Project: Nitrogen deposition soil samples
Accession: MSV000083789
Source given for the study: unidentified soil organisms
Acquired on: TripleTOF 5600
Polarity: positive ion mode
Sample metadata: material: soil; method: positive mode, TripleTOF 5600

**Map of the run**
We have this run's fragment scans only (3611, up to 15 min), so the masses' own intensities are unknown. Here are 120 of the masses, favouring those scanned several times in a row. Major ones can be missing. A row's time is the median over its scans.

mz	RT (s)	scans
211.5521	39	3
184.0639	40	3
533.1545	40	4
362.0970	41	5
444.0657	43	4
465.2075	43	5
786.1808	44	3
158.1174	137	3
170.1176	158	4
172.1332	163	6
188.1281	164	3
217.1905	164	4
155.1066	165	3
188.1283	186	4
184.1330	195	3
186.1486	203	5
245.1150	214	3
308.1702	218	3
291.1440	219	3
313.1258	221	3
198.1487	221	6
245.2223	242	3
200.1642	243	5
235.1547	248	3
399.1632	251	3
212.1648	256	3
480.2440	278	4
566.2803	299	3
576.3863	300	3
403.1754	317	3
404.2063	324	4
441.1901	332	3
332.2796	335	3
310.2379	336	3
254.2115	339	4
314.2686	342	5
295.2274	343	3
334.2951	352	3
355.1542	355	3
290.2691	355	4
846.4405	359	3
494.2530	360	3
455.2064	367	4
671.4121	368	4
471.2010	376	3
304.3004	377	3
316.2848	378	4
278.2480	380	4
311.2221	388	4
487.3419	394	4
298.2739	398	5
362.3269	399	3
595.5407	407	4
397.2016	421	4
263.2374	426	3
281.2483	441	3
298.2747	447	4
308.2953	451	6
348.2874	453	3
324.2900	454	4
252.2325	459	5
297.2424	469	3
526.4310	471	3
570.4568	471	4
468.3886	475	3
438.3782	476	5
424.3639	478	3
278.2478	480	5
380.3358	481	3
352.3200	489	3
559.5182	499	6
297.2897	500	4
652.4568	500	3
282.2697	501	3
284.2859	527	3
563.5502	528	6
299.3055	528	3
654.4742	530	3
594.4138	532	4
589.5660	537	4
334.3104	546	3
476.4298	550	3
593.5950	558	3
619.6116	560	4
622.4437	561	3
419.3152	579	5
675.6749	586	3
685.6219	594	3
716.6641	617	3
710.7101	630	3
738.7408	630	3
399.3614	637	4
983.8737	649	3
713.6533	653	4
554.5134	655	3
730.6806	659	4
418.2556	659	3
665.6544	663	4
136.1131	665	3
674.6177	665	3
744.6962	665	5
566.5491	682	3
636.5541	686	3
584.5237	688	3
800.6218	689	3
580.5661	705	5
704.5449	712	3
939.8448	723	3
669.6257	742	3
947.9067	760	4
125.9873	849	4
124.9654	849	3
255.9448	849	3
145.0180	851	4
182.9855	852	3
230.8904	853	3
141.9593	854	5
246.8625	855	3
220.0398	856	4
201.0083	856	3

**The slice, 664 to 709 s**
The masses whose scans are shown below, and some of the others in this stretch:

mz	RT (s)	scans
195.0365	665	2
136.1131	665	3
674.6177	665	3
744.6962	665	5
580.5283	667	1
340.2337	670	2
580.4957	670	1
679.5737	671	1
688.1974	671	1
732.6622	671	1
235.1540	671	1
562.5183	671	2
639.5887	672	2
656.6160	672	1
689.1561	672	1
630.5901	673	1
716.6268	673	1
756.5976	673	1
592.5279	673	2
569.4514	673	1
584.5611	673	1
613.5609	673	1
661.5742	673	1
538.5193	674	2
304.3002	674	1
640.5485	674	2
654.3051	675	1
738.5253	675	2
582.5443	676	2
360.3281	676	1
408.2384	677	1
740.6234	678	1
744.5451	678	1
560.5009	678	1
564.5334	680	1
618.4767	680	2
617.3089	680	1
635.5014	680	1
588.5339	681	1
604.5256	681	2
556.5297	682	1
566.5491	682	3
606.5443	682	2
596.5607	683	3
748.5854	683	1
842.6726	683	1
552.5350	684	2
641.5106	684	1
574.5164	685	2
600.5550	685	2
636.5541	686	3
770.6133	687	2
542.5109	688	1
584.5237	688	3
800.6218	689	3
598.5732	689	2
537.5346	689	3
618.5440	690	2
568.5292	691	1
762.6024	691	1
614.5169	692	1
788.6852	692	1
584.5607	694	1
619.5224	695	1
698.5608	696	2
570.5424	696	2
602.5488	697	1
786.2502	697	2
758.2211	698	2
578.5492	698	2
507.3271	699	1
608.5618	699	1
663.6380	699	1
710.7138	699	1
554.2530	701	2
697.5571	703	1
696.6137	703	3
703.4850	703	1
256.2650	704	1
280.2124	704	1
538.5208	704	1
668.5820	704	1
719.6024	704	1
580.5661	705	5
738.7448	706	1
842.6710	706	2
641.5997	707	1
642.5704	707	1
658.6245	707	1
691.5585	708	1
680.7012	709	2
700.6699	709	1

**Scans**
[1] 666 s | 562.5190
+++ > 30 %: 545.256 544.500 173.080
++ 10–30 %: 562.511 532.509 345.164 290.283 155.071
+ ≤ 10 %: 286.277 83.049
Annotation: Best ion formula, uncertain: C36H68NO3+. This ion alone may not settle the call. Some main peaks are unassigned, so the spectrum may be mixed.

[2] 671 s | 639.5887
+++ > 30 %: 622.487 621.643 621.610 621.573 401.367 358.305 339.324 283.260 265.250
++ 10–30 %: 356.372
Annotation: Best ion formula, uncertain: C40H79O5+. This scan alone may not settle the call.

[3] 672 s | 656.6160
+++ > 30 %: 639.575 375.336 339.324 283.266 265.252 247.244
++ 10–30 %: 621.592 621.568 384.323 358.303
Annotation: Ion formula C40H82NO5+; adduct and structure open. Estimated probability 0.94.
Annotated peaks: 247.244: C18H31+ | 265.252: C18H33O+ | 283.266: C18H35O2+ | 339.324: C22H43O2+

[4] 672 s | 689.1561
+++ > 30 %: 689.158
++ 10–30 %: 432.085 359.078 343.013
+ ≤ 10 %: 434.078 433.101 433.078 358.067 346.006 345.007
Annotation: Tentative formulas, best first: C22H34N4O19P+, score 0.20.

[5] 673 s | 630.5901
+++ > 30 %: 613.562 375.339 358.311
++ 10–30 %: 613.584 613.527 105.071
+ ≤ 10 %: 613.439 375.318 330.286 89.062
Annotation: Tentatively CCCCCCCCCCCCCCCC(=O)NCc1cccc(CNC(=O)CCCCCCCCCCCCCCC)c1 or a related isomer (C40H72N2O2, [M+NH4]+). Estimated probability 0.67.
Annotated peaks: 105.071: C8H9+ | 358.311: C24H40NO+ | 375.339: C24H43N2O+ | 613.562: C40H73N2O2+ (loss of NH3)

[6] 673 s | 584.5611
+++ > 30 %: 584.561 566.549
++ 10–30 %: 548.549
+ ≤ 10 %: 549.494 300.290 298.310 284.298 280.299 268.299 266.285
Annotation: A weak lead: Cer 36:0;O3, C36H73NO4, [M+H]+. Estimated probability 0.54.
Annotated peaks: 266.285: C18H36N+ | 268.299: C18H38N+ | 280.299: C19H38N+ | 284.298: C18H38NO+ | 298.310: C19H40NO+ | 300.290: C18H38NO2+ | 566.549: C36H72NO3+ (loss of H2O) | 584.561: C36H74NO4+ precursor

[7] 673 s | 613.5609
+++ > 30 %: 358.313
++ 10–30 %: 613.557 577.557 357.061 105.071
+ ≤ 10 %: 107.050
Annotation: Appears at about the same time as scan 5, and the two masses fit one molecule, C40H72N2O2, as [M+NH4]+ there and [M+H]+ here. That would make the ion C40H73N2O2+.
Annotated peaks: 105.071: C8H9+ | 107.050: C7H7O+ | 358.313: C24H40NO+

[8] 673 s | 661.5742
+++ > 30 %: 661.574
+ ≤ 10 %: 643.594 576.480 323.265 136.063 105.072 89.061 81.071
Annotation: Ion formula C40H78NaO5+; adduct and structure open. This ion alone may not settle the call.

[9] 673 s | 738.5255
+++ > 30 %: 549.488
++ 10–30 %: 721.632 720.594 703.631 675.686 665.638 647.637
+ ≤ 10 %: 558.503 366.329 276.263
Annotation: phosphatidylglycerol (or its isomer BMP); PG 32:1; C38H73O10P; [M+NH4]+.
Annotated peaks: 549.488: C35H65O4+ | 558.503: C33H69NO3P+

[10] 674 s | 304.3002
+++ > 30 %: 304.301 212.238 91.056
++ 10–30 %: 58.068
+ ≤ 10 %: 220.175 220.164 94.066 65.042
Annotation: [M]+ of C21H38N: Benzododecinium, CCCCCCCCCCCC[N+](C)(C)Cc1ccccc1, or an isomer much like it. Estimated probability 0.95. Likely class: Benzene and substituted derivatives.
Annotated peaks: 91.056: C7H7+ | 94.066: C6H8N+ | 212.238: C14H30N+ (loss of C7H8) | 304.301: C21H38N+ precursor
Candidates for C21H38N [M]+, with the chance of each: Benzododecinium, CCCCCCCCCCCC[N+](C)(C)Cc1ccccc1 (48%) | something else (52%)

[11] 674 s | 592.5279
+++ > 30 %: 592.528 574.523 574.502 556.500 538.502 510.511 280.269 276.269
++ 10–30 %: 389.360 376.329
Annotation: Best ion formula, uncertain: C37H70NO4+. Estimated probability 0.60.
Annotated peaks: 276.269: C19H34N+ | 389.360: C23H49O4+ | 538.502: C37H64NO+ (loss of 3 H2O) | 574.523: C37H68NO3+ (loss of H2O) | 592.528: C37H70NO4+ precursor

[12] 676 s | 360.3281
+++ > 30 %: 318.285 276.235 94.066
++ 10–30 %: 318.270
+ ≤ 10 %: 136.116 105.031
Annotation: Likely formula C24H41NO ([M+H]+, ion C24H42NO+). Estimated probability 0.99.
Annotated peaks: 94.066: C6H8N+ | 276.235: C18H30NO+ (loss of C6H12)
Candidates for C24H41NO [M+H]+, with the chance of each: CCCCCCCCCCCC(=O)Nc1c(C(C)C)cccc1C(C)C (in silico) (17%) | something else (83%)

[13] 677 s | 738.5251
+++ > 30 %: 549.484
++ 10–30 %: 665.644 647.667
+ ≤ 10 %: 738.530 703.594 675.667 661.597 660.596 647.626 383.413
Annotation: PG 32:1, C38H73O10P, [M+NH4]+; phosphatidylglycerol (or its isomer BMP) by its class-specific fragments.

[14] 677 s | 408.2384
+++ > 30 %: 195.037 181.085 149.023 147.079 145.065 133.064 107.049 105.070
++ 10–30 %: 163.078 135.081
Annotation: Likely formula C22H30O6 ([M+NH4]+, ion C22H34NO6+). Estimated probability 0.98.
Annotated peaks: 105.070: C8H9+ | 107.049: C7H7O+ | 133.064: C9H9O+ | 135.081: C9H11O+ | 145.065: C10H9O+ | 147.079: C10H11O+ | 149.023: C8H5O3+ | 181.085: C10H13O3+

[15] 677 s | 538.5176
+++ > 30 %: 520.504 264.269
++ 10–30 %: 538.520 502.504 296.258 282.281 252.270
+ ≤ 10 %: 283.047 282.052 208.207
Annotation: Lipid: Cer 18:1;O2/16:0 (C34H67NO3, [M+H]+). Double-bond positions are not determined.
Annotated peaks: 208.207: C14H26N+ | 252.270: C17H34N+ | 264.269: C18H34N+ | 282.281: C18H36NO+ | 296.258: C18H34NO2+ | 502.504: C34H64NO+ (loss of 2 H2O) | 538.520: C34H68NO3+ precursor

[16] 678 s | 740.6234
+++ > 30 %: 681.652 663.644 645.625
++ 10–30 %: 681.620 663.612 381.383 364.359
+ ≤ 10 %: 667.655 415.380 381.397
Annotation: Best ion formula, uncertain: C44H83N3NaO4+. This ion alone may not settle the call.

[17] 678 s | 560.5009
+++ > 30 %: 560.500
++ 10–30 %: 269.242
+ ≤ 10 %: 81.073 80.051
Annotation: Comes out with scan 15, and the two masses fit one molecule, C34H67NO3, as [M+H]+ there and [M+Na]+ here. That would make the ion C34H67NNaO3+.

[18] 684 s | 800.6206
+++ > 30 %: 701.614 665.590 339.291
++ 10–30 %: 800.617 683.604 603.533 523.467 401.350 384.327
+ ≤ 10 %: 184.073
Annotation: The ion is best explained as C45H86NO10+.
Annotated peaks: 339.291: C21H39O3+ | 384.327: C26H42NO+ | 603.533: C39H71O4+ | 800.617: C45H86NO10+ precursor

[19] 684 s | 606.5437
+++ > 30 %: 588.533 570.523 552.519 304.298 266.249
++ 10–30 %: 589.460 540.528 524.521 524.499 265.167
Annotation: Best ion formula, uncertain: C38H72NO4+. Estimated probability 0.80.
Annotated peaks: 266.249: C17H32NO+ | 304.298: C21H38N+ | 524.521: C37H66N+ | 552.519: C38H66NO+ (loss of 3 H2O) | 570.523: C38H68NO2+ (loss of 2 H2O) | 588.533: C38H70NO3+ (loss of H2O)

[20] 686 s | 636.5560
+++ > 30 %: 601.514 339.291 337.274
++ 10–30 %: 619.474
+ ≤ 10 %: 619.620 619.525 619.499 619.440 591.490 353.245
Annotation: Ion formula C39H74NO5+; adduct and structure open.

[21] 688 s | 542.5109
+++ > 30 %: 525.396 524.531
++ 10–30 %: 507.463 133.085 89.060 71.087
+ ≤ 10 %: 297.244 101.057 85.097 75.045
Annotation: Ion formula C33H68NO4+; adduct and structure open. This scan alone may not settle the call.

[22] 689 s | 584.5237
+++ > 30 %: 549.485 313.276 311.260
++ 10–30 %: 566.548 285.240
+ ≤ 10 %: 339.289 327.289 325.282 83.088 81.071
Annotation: [M+NH4]+ of DG 16:0_16:1, C35H66O5 (rule-based lipid annotation).
Annotated peaks: 81.071: C6H9+ | 311.260: C19H35O3+ | 313.276: C19H37O3+ | 327.289: C20H39O3+ | 339.289: C21H39O3+ | 549.485: C35H65O4+ (loss of H2O + NH3)

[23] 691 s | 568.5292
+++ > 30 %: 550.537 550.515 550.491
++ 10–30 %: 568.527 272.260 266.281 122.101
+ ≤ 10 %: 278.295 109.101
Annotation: Best ion formula, uncertain: C35H70NO4+.

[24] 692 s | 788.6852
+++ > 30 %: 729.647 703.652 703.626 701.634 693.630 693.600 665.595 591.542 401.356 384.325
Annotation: Not annotated.

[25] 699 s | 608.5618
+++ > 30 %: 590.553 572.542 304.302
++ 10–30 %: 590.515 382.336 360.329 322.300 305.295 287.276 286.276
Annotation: Likely the lipid Cer 38:2;O3 (C38H73NO4, [M+H]+). Estimated probability 0.83.
Annotated peaks: 286.276: C17H36NO2+ | 287.276: C21H35+ | 304.302: C21H38N+ | 382.336: C23H44NO3+ | 572.542: C38H70NO2+ (loss of 2 H2O) | 590.553: C38H72NO3+ (loss of H2O)

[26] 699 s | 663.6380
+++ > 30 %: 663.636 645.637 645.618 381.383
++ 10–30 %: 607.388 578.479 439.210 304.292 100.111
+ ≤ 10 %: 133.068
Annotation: Best ion formula, uncertain: C42H83N2O3+. This scan alone may not settle the call. Estimated probability 0.73.
Annotated peaks: 100.111: C6H14N+ | 381.383: C24H49N2O+ | 645.637: C42H81N2O2+ (loss of H2O) | 663.636: C42H83N2O3+ precursor

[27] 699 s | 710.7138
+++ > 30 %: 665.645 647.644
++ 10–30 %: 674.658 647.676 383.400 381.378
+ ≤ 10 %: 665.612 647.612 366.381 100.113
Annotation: Tentative formulas, best first: C49H92NO+, score 0.23.

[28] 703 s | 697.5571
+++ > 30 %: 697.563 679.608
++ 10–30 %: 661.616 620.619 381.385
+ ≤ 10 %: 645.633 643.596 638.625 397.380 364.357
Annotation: Unknown.

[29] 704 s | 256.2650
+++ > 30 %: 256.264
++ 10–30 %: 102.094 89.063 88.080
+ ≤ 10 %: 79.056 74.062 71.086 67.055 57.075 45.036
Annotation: Likely formula C16H33NO ([M+H]+, ion C16H34NO+).

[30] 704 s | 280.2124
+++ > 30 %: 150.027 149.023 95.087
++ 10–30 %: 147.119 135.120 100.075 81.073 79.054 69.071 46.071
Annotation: Fragments with one fitting formula: 95.087 C7H11+, 69.071 C5H9+.

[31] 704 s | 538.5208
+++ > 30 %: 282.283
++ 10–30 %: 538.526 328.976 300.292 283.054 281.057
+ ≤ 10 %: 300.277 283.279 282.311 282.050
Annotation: Best ion formula, uncertain: C34H68NO3+. This scan alone may not settle the call. Some main peaks are unassigned, so the spectrum may be mixed.

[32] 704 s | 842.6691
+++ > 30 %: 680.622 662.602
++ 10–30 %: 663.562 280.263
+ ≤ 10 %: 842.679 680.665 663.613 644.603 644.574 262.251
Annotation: A weak lead: HexCer 42:2;O4, C48H91NO10, [M+H]+. Estimated probability 0.53.
Annotated peaks: 280.263: C18H34NO+ | 644.603: C42H78NO3+ | 663.562: C41H75O6+ | 663.613: C46H79O2+ | 680.622: C42H82NO5+ | 842.679: C48H92NO10+ precursor

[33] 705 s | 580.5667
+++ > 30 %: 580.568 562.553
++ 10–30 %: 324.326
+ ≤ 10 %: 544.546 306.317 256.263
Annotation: A weak lead: Cer 37:1;O2, C37H73NO3, [M+H]+. Estimated probability 0.54.
Annotated peaks: 256.263: C16H34NO+ | 306.317: C21H40N+ | 324.326: C21H42NO+ | 562.553: C37H72NO2+ (loss of H2O) | 580.568: C37H74NO3+ precursor

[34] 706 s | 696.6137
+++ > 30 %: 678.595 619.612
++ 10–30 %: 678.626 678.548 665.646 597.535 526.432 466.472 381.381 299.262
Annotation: Best ion formula, uncertain: C42H82NO6+. This scan alone may not settle the call.

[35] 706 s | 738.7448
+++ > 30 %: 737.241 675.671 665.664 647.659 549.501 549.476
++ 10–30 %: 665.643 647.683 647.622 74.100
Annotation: Precursor loses C3H9NO2 to 647.683.

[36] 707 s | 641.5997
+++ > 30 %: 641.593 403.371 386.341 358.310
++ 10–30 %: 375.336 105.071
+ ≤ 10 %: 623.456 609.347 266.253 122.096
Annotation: Likely formula C42H76N2O2 ([M+H]+, ion C42H77N2O2+). Estimated probability 0.88.
Annotated peaks: 105.071: C8H9+ | 122.096: C8H12N+ | 358.310: C24H40NO+ | 375.336: C24H43N2O+ | 386.341: C26H44NO+ | 403.371: C26H47N2O+ | 641.593: C42H77N2O2+ precursor
Candidates for C42H76N2O2 [M+H]+, with the chance of each: CCCCCCCCCCCCCCCCCC(=O)NCc1cccc(CNC(=O)CCCCCCCCCCCCCCC)c1 (in silico) (21%) | something else (79%)

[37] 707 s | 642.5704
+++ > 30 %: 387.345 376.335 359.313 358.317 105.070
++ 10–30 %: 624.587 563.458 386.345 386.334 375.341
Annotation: Fragments with one fitting formula: 105.070 C8H9+.

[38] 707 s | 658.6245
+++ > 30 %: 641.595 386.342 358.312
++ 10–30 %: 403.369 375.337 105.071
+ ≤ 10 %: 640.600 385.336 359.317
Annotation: Comes out with scan 36, and the two masses fit one molecule, C42H76N2O2, as [M+H]+ there and [M+NH4]+ here. So this ion is probably C42H80N3O2+.
Annotated peaks: 105.071: C8H9+ | 358.312: C24H40NO+ | 375.337: C24H43N2O+ | 386.342: C26H44NO+ | 403.369: C26H47N2O+ | 641.595: C42H77N2O2+ (loss of NH3)
Candidates for C42H76N2O2 [M+NH4]+, with the chance of each: CCCCCCCCCCCCCCCCCC(=O)NCc1cccc(CNC(=O)CCCCCCCCCCCCCCC)c1 (in silico) (20%) | something else (80%)

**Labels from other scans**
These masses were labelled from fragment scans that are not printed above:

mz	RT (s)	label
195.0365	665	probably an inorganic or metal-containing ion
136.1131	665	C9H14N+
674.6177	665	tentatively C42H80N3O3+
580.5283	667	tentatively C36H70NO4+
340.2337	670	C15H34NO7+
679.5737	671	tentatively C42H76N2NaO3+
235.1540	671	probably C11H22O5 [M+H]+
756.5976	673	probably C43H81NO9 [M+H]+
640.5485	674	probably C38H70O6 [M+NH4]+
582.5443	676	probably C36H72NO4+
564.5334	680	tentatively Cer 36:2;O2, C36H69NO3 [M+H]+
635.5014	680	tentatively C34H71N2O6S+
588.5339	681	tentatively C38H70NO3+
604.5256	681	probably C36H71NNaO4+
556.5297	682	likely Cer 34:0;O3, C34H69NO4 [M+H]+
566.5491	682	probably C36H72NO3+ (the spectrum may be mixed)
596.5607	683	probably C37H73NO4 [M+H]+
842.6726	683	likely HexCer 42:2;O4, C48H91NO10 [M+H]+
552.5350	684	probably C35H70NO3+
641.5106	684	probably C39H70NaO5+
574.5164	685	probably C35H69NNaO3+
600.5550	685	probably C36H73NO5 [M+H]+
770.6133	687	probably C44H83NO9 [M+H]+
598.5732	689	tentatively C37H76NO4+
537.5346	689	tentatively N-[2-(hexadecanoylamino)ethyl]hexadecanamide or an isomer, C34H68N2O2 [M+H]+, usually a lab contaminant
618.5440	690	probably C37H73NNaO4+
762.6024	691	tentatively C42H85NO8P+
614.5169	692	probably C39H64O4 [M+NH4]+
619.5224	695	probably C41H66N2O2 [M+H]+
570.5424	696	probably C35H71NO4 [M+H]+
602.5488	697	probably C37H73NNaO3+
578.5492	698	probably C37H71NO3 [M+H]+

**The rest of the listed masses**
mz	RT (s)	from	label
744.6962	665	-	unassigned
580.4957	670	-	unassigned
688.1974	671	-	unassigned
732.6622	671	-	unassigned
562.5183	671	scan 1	tentatively C36H68NO3+ (the spectrum may be mixed)
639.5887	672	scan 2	tentatively C40H79O5+
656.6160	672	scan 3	C40H82NO5+
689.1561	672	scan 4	unassigned
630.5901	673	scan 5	tentatively CCCCCCCCCCCCCCCC(=O)NCc1cccc(CNC(=O)CCCCCCCCCCCCCCC)c1 or an isomer, C40H72N2O2 [M+NH4]+
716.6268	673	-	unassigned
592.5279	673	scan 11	tentatively C37H70NO4+
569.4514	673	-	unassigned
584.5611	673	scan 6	tentatively Cer 36:0;O3, C36H73NO4 [M+H]+
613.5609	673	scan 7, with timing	probably [M+H]+ of the molecule that gives 630.5901 (C40H72N2O2)
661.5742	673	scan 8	probably C40H78NaO5+
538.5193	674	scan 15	Cer 18:1;O2/16:0, C34H67NO3 [M+H]+
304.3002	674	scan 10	Benzododecinium or an isomer, C21H38N [M]+, usually a lab contaminant
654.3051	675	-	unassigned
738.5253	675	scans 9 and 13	PG 32:1 or its isomer BMP, C38H73O10P [M+NH4]+
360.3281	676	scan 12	probably C24H41NO [M+H]+
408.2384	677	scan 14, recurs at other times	probably C22H30O6 [M+NH4]+ (perhaps background, or a peak's tail)
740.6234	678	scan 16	tentatively C44H83N3NaO4+
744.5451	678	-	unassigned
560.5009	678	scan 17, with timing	probably [M+Na]+ of the molecule that gives 538.5193 (Cer 18:1;O2/16:0)
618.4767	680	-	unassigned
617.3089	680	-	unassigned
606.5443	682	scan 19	tentatively C38H72NO4+
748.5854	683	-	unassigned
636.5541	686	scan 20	probably C39H74NO5+
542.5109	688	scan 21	probably C33H68NO4+
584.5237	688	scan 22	DG 16:0_16:1, C35H66O5 [M+NH4]+
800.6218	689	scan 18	C45H86NO10+
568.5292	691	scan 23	tentatively C35H70NO4+
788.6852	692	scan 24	unassigned
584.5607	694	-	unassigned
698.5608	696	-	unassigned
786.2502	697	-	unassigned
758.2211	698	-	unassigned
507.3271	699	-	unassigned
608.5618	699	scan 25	likely Cer 38:2;O3, C38H73NO4 [M+H]+
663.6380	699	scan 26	tentatively C42H83N2O3+
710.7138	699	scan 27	unassigned
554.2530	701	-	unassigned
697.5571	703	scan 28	unassigned
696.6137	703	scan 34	tentatively C42H82NO6+
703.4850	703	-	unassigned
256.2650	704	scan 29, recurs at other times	probably C16H33NO [M+H]+ (perhaps background, or a peak's tail)
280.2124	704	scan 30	unassigned
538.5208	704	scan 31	tentatively C34H68NO3+ (the spectrum may be mixed)
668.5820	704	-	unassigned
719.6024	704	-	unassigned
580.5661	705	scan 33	tentatively Cer 37:1;O2, C37H73NO3 [M+H]+
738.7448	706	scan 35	unassigned
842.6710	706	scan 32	tentatively HexCer 42:2;O4, C48H91NO10 [M+H]+
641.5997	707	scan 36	probably C42H76N2O2 [M+H]+
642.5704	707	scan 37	unassigned
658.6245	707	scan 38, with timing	probably [M+NH4]+ of the molecule that gives 641.5997 (C42H76N2O2)
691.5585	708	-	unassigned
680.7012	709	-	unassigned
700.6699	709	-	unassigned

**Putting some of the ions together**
- At 673 s, 2 masses probably come from one molecule, tentatively CCCCCCCCCCCCCCCC(=O)NCc1cccc(CNC(=O)CCCCCCCCCCCCCCC)c1 or an isomer (C40H72N2O2): 630.5901 [M+NH4]+ and 613.5609 [M+H]+.
- At 674 s, 2 masses probably come from one molecule, Cer 18:1;O2/16:0 (C34H67NO3): 538.5193 [M+H]+ and 560.5009 [M+Na]+.
- At 707 s, 2 masses probably come from one molecule, C42H76N2O2: 641.5997 [M+H]+ and 658.6245 [M+NH4]+.